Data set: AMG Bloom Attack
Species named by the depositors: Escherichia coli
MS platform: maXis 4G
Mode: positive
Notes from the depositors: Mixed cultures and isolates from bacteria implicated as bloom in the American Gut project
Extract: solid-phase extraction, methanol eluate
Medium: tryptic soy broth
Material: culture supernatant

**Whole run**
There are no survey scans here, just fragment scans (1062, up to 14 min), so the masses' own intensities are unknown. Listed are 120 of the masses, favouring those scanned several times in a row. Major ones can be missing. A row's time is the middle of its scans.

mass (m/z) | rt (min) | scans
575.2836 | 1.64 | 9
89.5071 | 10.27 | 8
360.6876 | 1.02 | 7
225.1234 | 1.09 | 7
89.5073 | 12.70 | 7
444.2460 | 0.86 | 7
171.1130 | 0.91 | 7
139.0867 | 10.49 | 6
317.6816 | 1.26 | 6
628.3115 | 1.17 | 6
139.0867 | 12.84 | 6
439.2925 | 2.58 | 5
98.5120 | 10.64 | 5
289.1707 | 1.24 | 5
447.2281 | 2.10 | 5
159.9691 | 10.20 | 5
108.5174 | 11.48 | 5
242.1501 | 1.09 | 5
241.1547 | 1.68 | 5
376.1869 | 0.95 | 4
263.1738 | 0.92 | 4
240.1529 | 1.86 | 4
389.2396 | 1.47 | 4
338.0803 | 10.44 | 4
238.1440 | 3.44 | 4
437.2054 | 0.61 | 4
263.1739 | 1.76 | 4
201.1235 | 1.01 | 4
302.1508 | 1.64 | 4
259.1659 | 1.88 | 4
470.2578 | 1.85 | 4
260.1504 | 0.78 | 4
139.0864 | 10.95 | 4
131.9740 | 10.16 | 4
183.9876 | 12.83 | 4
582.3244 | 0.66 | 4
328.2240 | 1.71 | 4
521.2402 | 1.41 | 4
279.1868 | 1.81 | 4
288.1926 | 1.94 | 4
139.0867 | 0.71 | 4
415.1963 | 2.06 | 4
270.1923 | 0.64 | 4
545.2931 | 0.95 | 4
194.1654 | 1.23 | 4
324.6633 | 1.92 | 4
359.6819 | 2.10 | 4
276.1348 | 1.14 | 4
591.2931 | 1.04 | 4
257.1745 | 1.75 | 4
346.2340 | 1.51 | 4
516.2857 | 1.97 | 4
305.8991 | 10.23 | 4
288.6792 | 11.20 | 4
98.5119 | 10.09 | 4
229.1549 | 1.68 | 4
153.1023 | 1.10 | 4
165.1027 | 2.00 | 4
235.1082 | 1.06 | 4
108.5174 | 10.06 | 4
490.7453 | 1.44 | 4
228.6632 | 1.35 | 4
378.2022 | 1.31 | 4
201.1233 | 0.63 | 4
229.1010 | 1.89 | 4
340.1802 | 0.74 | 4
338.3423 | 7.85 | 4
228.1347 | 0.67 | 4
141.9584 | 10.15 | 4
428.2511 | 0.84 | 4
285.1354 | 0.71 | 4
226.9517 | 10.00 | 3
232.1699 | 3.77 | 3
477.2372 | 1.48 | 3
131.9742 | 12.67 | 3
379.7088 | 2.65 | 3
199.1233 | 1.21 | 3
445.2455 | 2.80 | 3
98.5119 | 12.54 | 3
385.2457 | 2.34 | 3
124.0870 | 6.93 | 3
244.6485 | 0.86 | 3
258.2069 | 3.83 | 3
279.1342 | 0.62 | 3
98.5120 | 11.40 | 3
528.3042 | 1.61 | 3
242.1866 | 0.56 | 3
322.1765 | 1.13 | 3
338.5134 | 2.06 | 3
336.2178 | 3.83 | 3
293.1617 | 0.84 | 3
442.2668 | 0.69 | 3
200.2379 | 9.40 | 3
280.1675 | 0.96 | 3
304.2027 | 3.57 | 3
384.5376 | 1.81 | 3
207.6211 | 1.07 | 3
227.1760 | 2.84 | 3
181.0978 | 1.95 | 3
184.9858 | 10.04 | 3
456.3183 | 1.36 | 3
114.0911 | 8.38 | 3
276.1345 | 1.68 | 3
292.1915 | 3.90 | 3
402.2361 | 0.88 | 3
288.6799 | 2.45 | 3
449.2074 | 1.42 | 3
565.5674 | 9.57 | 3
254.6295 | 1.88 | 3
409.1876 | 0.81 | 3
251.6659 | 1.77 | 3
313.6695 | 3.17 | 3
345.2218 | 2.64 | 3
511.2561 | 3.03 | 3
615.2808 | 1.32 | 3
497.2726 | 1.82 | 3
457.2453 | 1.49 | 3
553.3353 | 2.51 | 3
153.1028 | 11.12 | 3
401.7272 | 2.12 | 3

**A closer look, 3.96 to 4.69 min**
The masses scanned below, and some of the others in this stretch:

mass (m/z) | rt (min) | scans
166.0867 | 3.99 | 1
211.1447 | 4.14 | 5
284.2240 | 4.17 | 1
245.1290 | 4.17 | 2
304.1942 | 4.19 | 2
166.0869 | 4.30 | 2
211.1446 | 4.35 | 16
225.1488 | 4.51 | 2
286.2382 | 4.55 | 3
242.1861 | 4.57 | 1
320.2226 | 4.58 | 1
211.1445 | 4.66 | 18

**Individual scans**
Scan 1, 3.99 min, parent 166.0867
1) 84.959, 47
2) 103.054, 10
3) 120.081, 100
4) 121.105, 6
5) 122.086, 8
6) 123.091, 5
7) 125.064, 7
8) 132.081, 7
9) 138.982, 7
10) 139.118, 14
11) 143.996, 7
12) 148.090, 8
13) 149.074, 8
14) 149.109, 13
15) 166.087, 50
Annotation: Ion C9H12NO2+, likely [M+H]+ of C9H11NO2; structure open. Estimated probability 0.89.
Structure candidates for C9H11NO2 [M+H]+, most likely first:
- 0.08 2,3,5,6-tetrahydro-1H-indole-2-carboxylic acid, O=C(O)C1CC2=CCCC=C2N1
- 0.06 Phenylalanine, NC(Cc1ccccc1)C(=O)O
- 0.06 Atrolactamide, CC(O)(C(N)=O)c1ccccc1
- 0.80 something else
Peak formulas, by exact mass:
- m/z 166.087 C9H12NO2+ (precursor)
- m/z 120.081 C8H10N+ (CH2O2 lost)
- m/z 103.054 C8H7+ (CH5NO2 lost)

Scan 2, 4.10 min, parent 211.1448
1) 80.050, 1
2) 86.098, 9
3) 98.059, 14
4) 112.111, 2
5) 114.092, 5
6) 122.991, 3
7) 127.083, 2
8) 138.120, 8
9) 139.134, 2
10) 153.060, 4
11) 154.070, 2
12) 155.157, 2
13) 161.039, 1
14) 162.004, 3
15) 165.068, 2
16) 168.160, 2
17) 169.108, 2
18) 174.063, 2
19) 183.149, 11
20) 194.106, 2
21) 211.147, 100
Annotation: Precursor loses CO to 183.149. Low-mass fragments fit 112.111 C7H14N+, 80.050 C5H6N+.

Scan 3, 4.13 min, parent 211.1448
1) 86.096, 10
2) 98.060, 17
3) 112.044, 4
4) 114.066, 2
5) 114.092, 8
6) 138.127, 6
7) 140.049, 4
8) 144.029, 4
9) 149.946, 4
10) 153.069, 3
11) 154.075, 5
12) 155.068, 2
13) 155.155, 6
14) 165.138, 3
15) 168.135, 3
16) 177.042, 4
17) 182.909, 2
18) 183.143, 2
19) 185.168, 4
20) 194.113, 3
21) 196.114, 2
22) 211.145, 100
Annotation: Tentatively Cyclo(proline-leucine), CC(C)CC1NC(=O)C2CCCN2C1=O or a related isomer (C11H18N2O2, [M+H]+). Estimated probability 0.63.
Structure candidates for C11H18N2O2 [M+H]+, most likely first:
- 0.43 Cyclo(proline-leucine), CC(C)CC1NC(=O)C2CCCN2C1=O
- 0.08 CCCCC1NC(=O)C2CCCN2C1=O
- 0.49 something else
Peak formulas, by exact mass:
- m/z 211.145 C11H19N2O2+ (precursor)
- m/z 165.138 C10H17N2+ (CH2O2 lost)
- m/z 155.155 C9H19N2+ (C2O2 lost)
- m/z 138.127 C9H16N+ (C2H3NO2 lost)
- m/z 114.092 C6H12NO+ (C5H7NO lost)
- m/z 98.060 C5H8NO+
- m/z 86.096 C5H12N+

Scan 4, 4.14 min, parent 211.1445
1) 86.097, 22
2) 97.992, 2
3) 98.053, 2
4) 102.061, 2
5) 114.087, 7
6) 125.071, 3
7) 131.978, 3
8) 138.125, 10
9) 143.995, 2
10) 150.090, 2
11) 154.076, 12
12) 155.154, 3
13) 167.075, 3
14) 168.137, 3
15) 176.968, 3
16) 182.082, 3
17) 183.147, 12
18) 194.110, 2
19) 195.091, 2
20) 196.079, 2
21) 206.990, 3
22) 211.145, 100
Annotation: Tentatively Cyclo(proline-leucine), CC(C)CC1NC(=O)C2CCCN2C1=O or a related isomer (C11H18N2O2, [M+H]+).

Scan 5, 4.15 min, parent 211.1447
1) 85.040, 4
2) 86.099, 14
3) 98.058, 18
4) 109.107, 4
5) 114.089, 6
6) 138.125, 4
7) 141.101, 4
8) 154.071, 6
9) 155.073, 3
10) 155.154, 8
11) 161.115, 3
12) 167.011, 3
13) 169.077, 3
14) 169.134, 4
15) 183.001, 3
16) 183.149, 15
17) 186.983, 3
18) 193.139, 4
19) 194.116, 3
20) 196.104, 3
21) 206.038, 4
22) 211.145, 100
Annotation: Tentatively Cyclo(proline-leucine), CC(C)CC1NC(=O)C2CCCN2C1=O or a related isomer (C11H18N2O2, [M+H]+).

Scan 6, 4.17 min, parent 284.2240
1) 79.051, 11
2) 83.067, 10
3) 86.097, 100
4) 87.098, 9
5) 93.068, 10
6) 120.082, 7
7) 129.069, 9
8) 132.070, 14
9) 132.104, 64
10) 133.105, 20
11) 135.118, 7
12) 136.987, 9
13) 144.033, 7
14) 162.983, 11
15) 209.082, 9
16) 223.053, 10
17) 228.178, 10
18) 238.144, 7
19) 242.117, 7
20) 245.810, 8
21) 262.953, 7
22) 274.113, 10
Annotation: Ion C16H30NO3+, likely [M+H]+ of C16H29NO3; structure open. Much of the strong signal is not assigned to this ion.

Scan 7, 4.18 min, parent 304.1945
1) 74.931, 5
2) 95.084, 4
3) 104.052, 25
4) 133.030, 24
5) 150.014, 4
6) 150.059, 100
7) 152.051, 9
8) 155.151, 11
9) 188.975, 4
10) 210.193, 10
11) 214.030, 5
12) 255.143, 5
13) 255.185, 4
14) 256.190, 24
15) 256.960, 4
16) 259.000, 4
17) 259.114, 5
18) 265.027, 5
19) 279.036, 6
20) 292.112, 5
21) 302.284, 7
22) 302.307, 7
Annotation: Likely 2-(decanoylamino)-4-methylsulfanylbutanoic acid, CCCCCCCCCC(=O)NC(CCSC)C(=O)O (C15H29NO3S, [M+H]+). Estimated probability 0.83.
Structure candidates for C15H29NO3S [M+H]+, most likely first:
- 0.83 2-(decanoylamino)-4-methylsulfanylbutanoic acid, CCCCCCCCCC(=O)NC(CCSC)C(=O)O
- 0.17 something else
Peak formulas, by exact mass:
- m/z 256.190 C14H26NO3+ (CH4S lost)
- m/z 255.143 C14H23O2S+
- m/z 152.051 C8H10NS+
- m/z 150.059 C5H12NO2S+ from *NC(CCSC)C(=O)O
- m/z 133.030 C5H9O2S+ from *C(CCSC)C(=O)O
- m/z 104.052 C4H10NS+
- m/z 95.084 C7H11+

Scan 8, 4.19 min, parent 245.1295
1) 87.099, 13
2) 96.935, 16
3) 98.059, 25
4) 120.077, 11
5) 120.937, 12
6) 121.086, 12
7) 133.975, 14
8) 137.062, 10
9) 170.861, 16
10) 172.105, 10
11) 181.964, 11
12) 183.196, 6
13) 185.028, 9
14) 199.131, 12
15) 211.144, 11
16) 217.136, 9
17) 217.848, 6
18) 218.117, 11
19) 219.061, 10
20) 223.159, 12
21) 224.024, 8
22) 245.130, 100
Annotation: Ion formula C14H17N2O2+; adduct and structure open. This scan alone may not settle the call. Much of the strong signal is not assigned to this ion.

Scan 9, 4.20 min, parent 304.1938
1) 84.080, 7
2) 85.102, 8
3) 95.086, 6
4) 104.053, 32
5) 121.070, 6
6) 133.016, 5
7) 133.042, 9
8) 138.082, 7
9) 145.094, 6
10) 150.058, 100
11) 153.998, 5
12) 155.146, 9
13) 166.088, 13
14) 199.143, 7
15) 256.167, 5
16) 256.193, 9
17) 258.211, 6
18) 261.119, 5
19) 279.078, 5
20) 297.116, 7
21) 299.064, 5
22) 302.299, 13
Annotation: [M+H]+ of C15H29NO3S; probably 2-(decanoylamino)-4-methylsulfanylbutanoic acid, CCCCCCCCCC(=O)NC(CCSC)C(=O)O or a near isomer. Estimated probability 0.75. Likely class: Carboxylic acids and derivatives.
Structure candidates for C15H29NO3S [M+H]+, most likely first:
- 0.43 2-(decanoylamino)-4-methylsulfanylbutanoic acid, CCCCCCCCCC(=O)NC(CCSC)C(=O)O
- 0.57 something else
Peak formulas, by exact mass:
- m/z 166.088 C6H16NO2S+
- m/z 150.058 C5H12NO2S+
- m/z 104.053 C4H10NS+
- m/z 95.086 C7H11+
- m/z 85.102 C6H13+
- m/z 84.080 C5H10N+

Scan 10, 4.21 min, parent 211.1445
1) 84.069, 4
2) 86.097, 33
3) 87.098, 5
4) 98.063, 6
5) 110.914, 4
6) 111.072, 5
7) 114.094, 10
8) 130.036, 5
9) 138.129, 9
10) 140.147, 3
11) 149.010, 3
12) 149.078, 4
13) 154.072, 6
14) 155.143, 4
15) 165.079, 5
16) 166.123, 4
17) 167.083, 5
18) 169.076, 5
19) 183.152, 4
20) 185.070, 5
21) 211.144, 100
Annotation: Tentatively Cyclo(proline-leucine), CC(C)CC1NC(=O)C2CCCN2C1=O or a related isomer (C11H18N2O2, [M+H]+).

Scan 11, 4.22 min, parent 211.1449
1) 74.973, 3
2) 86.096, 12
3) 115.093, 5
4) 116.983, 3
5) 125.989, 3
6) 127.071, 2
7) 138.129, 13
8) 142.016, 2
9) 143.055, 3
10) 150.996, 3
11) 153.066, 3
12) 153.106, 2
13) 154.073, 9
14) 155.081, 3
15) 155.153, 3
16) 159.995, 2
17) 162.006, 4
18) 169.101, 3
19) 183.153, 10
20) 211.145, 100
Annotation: Tentative composition C11H19N2O2+.

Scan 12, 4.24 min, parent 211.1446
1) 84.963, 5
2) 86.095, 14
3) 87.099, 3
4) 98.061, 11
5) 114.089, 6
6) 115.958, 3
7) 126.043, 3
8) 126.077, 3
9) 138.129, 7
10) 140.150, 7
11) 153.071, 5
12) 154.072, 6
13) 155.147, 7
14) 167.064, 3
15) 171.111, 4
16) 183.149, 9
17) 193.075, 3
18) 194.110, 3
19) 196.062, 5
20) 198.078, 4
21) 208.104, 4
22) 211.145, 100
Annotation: Tentatively Cyclo(proline-leucine), CC(C)CC1NC(=O)C2CCCN2C1=O or a related isomer (C11H18N2O2, [M+H]+).

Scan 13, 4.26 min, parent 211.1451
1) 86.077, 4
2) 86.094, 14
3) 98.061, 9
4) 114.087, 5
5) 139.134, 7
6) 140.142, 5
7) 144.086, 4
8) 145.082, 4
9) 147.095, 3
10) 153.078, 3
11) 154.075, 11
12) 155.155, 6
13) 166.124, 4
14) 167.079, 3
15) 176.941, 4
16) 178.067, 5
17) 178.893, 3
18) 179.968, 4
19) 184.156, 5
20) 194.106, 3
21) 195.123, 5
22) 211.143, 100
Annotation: Ion formula C11H19N2O2+; adduct and structure open. This scan alone may not settle the call.

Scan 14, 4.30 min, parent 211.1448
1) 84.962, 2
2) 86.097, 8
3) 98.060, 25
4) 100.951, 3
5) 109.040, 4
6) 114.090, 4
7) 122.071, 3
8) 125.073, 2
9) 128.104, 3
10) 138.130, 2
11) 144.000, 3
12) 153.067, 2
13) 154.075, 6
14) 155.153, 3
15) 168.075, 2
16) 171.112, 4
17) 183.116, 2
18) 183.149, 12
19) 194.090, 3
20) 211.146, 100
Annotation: Ranked ion formulas (unconfirmed): C11H19N2O2+ 0.58. Under C11H19N2O2+: assigned product ions: 183.149 C10H19N2O+, 171.112 C8H15N2O2+, 155.153 C9H19N2+, 153.067 C7H9N2O2+, 114.090 C6H12NO+, 109.040 C5H5N2O+, 98.060 C5H8NO+, 86.097 C5H12N+. Precursor loses CO to 183.149.

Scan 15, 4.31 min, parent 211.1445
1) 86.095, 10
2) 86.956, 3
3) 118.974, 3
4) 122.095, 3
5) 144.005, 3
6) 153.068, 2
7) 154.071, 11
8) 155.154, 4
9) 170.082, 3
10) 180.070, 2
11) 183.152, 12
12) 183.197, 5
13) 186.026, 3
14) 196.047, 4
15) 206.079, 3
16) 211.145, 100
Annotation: Ion C11H19N2O2+, likely [M+H]+ of C11H18N2O2; structure open.

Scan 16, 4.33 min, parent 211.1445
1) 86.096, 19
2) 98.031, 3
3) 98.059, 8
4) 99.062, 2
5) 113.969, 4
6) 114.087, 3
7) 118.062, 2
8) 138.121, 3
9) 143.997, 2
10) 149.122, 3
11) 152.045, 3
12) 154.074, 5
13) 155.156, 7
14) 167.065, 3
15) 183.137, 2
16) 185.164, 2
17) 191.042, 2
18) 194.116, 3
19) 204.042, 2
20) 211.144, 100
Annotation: Ion C11H19N2O2+, likely [M+H]+ of C11H18N2O2; structure open.

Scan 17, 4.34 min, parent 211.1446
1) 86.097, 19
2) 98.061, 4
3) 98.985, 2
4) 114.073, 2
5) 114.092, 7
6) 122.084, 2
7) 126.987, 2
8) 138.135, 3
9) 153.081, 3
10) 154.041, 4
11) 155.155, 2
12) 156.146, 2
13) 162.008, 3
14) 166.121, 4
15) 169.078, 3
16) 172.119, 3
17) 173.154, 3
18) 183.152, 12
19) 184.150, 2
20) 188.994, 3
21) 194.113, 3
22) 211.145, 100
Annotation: Tentatively Cyclo(proline-leucine), CC(C)CC1NC(=O)C2CCCN2C1=O or a related isomer (C11H18N2O2, [M+H]+).

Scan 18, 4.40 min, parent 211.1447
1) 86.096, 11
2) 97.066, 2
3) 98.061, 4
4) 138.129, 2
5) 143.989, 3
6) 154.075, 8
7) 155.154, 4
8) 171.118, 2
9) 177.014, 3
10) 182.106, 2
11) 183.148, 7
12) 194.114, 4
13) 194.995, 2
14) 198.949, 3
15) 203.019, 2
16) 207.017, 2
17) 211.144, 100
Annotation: Tentatively Cyclo(proline-leucine), CC(C)CC1NC(=O)C2CCCN2C1=O or a related isomer (C11H18N2O2, [M+H]+).

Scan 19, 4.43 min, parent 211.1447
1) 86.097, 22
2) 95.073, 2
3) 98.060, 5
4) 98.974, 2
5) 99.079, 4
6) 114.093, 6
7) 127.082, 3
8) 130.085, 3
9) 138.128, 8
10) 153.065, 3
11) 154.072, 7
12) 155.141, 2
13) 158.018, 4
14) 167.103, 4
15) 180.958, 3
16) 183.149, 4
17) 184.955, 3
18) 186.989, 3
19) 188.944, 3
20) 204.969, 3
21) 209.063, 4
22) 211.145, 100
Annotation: Tentatively Cyclo(proline-leucine), CC(C)CC1NC(=O)C2CCCN2C1=O or a related isomer (C11H18N2O2, [M+H]+). Estimated probability 0.57. Likely class: Carboxylic acids and derivatives.
Peak formulas, by exact mass:
- m/z 211.145 C11H19N2O2+ (precursor)
- m/z 183.149 C10H19N2O+ (CO lost)
- m/z 155.141 C10H19O+ (CN2O lost)
- m/z 153.065 C7H9N2O2+ (C4H10 lost)
- m/z 138.128 C9H16N+ (C2H3NO2 lost)
- m/z 130.085 C6H12NO2+ (C5H7N lost)
- m/z 114.093 C6H12NO+ (C5H7NO lost)
- m/z 99.079 C6H11O+
- m/z 98.060 C5H8NO+
- m/z 86.097 C5H12N+

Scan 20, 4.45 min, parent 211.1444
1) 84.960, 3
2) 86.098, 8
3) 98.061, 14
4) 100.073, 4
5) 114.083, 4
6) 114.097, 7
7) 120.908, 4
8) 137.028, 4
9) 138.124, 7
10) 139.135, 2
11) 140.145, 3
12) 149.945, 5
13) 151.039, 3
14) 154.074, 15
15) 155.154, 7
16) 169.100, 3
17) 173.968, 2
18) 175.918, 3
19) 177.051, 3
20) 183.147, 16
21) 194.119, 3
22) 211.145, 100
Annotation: Tentatively Cyclo(proline-leucine), CC(C)CC1NC(=O)C2CCCN2C1=O or a related isomer (C11H18N2O2, [M+H]+).

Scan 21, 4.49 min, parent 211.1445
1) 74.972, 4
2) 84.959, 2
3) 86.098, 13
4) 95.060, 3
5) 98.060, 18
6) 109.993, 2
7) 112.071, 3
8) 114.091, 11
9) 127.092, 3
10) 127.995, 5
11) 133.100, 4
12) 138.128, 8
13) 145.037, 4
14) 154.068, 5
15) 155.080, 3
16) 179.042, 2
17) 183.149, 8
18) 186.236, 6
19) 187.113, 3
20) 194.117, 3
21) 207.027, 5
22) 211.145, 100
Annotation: Tentatively Cyclo(proline-leucine), CC(C)CC1NC(=O)C2CCCN2C1=O or a related isomer (C11H18N2O2, [M+H]+).

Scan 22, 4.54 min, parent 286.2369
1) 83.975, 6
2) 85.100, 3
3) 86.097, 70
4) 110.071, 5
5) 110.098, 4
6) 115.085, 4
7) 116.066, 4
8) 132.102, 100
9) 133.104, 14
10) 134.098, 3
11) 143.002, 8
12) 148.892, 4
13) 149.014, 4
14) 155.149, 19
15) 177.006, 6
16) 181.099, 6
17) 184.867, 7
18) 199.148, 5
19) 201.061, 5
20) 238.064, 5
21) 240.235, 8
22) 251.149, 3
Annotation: [M+H]+ of C16H31NO3; probably Leu-C10:0, CCCCCCCCCC(=O)NC(CC(C)C)C(=O)O or a near isomer. Estimated probability 0.71. Likely class: Carboxylic acids and derivatives. This scan alone may not settle the call.
Structure candidates for C16H31NO3 [M+H]+, most likely first:
- 0.38 Leu-C10:0, CCCCCCCCCC(=O)NC(CC(C)C)C(=O)O
- 0.09 2-(decanoylamino)hexanoic acid, CCCCCCCCCC(=O)NC(CCCC)C(=O)O
- 0.53 something else
Peak formulas, by exact mass:
- m/z 132.102 C6H14NO2+
- m/z 86.097 C5H12N+

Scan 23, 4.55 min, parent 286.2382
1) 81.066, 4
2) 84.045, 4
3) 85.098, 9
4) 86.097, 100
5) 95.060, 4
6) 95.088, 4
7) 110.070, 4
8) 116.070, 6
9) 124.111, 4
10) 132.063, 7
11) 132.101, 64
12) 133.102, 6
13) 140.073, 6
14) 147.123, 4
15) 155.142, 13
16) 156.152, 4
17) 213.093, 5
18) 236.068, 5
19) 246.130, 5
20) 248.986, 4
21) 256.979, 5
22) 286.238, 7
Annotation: Ion C16H32NO3+, likely [M+H]+ of C16H31NO3; structure open. This scan alone may not settle the call. Estimated probability 0.91.
Structure candidates for C16H31NO3 [M+H]+, most likely first:
- 0.28 Leu-C10:0, CCCCCCCCCC(=O)NC(CC(C)C)C(=O)O
- 0.10 2-(decanoylamino)hexanoic acid, CCCCCCCCCC(=O)NC(CCCC)C(=O)O
- 0.05 2-(decanoylamino)-3-methylpentanoic acid, CCCCCCCCCC(=O)NC(C(=O)O)C(C)CC (in silico)
- 0.57 something else
Peak formulas, by exact mass:
- m/z 286.238 C16H32NO3+ (precursor)
- m/z 155.142 C10H19O+
- m/z 132.101 C6H14NO2+
- m/z 116.070 C5H10NO2+
- m/z 86.097 C5H12N+
- m/z 84.045 C4H6NO+

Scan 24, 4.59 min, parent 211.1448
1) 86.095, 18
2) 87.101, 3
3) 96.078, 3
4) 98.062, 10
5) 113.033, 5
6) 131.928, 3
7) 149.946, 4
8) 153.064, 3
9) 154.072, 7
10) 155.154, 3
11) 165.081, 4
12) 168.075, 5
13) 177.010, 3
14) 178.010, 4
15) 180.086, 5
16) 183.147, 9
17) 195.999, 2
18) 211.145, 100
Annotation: Ion C11H19N2O2+, likely [M+H]+ of C11H18N2O2; structure open. Estimated probability 0.70. Likely class: Carboxylic acids and derivatives.
Structure candidates for C11H18N2O2 [M+H]+, most likely first:
- 0.24 Cyclo(proline-leucine), CC(C)CC1NC(=O)C2CCCN2C1=O
- 0.04 CCCCC1NC(=O)C2CCCN2C1=O
- 0.72 something else
Peak formulas, by exact mass:
- m/z 211.145 C11H19N2O2+ (precursor)
- m/z 183.147 C10H19N2O+ (CO lost)
- m/z 155.154 C9H19N2+ (C2O2 lost)
- m/z 153.064 C7H9N2O2+ (C4H10 lost)
- m/z 113.033 C4H5N2O2+ (C7H14 lost)
- m/z 86.095 C5H12N+

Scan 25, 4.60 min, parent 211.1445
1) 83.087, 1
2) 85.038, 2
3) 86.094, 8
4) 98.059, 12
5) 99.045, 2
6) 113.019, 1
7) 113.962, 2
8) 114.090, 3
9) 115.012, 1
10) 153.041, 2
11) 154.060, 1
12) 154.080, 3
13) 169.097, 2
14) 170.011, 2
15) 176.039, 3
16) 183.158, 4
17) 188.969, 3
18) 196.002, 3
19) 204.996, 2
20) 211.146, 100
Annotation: Ion C11H19N2O2+, likely [M+H]+ of C11H18N2O2; structure open.

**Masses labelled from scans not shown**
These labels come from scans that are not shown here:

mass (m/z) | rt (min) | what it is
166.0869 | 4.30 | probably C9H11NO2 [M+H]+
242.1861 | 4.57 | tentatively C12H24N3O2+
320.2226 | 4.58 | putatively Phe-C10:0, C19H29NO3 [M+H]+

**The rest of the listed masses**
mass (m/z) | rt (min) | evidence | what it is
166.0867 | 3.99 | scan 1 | probably C9H11NO2 [M+H]+
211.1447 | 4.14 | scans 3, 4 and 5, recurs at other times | tentatively Cyclo(proline-leucine) or an isomer, C11H18N2O2 [M+H]+ (perhaps background, or a peak's tail)
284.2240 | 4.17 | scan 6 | probably C16H29NO3 [M+H]+ (the spectrum may be mixed)
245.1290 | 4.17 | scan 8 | probably C14H17N2O2+ (the spectrum may be mixed)
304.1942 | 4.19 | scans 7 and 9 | likely 2-(decanoylamino)-4-methylsulfanylbutanoic acid, C15H29NO3S [M+H]+
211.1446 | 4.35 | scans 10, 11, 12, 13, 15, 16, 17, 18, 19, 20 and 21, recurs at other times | tentatively Cyclo(proline-leucine) or an isomer, C11H18N2O2 [M+H]+ (perhaps background, or a peak's tail)
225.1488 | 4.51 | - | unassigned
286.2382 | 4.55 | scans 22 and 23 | likely Leu-C10:0 or an isomer, C16H31NO3 [M+H]+
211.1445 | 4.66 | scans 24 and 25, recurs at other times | probably C11H18N2O2 [M+H]+ (perhaps background, or a peak's tail)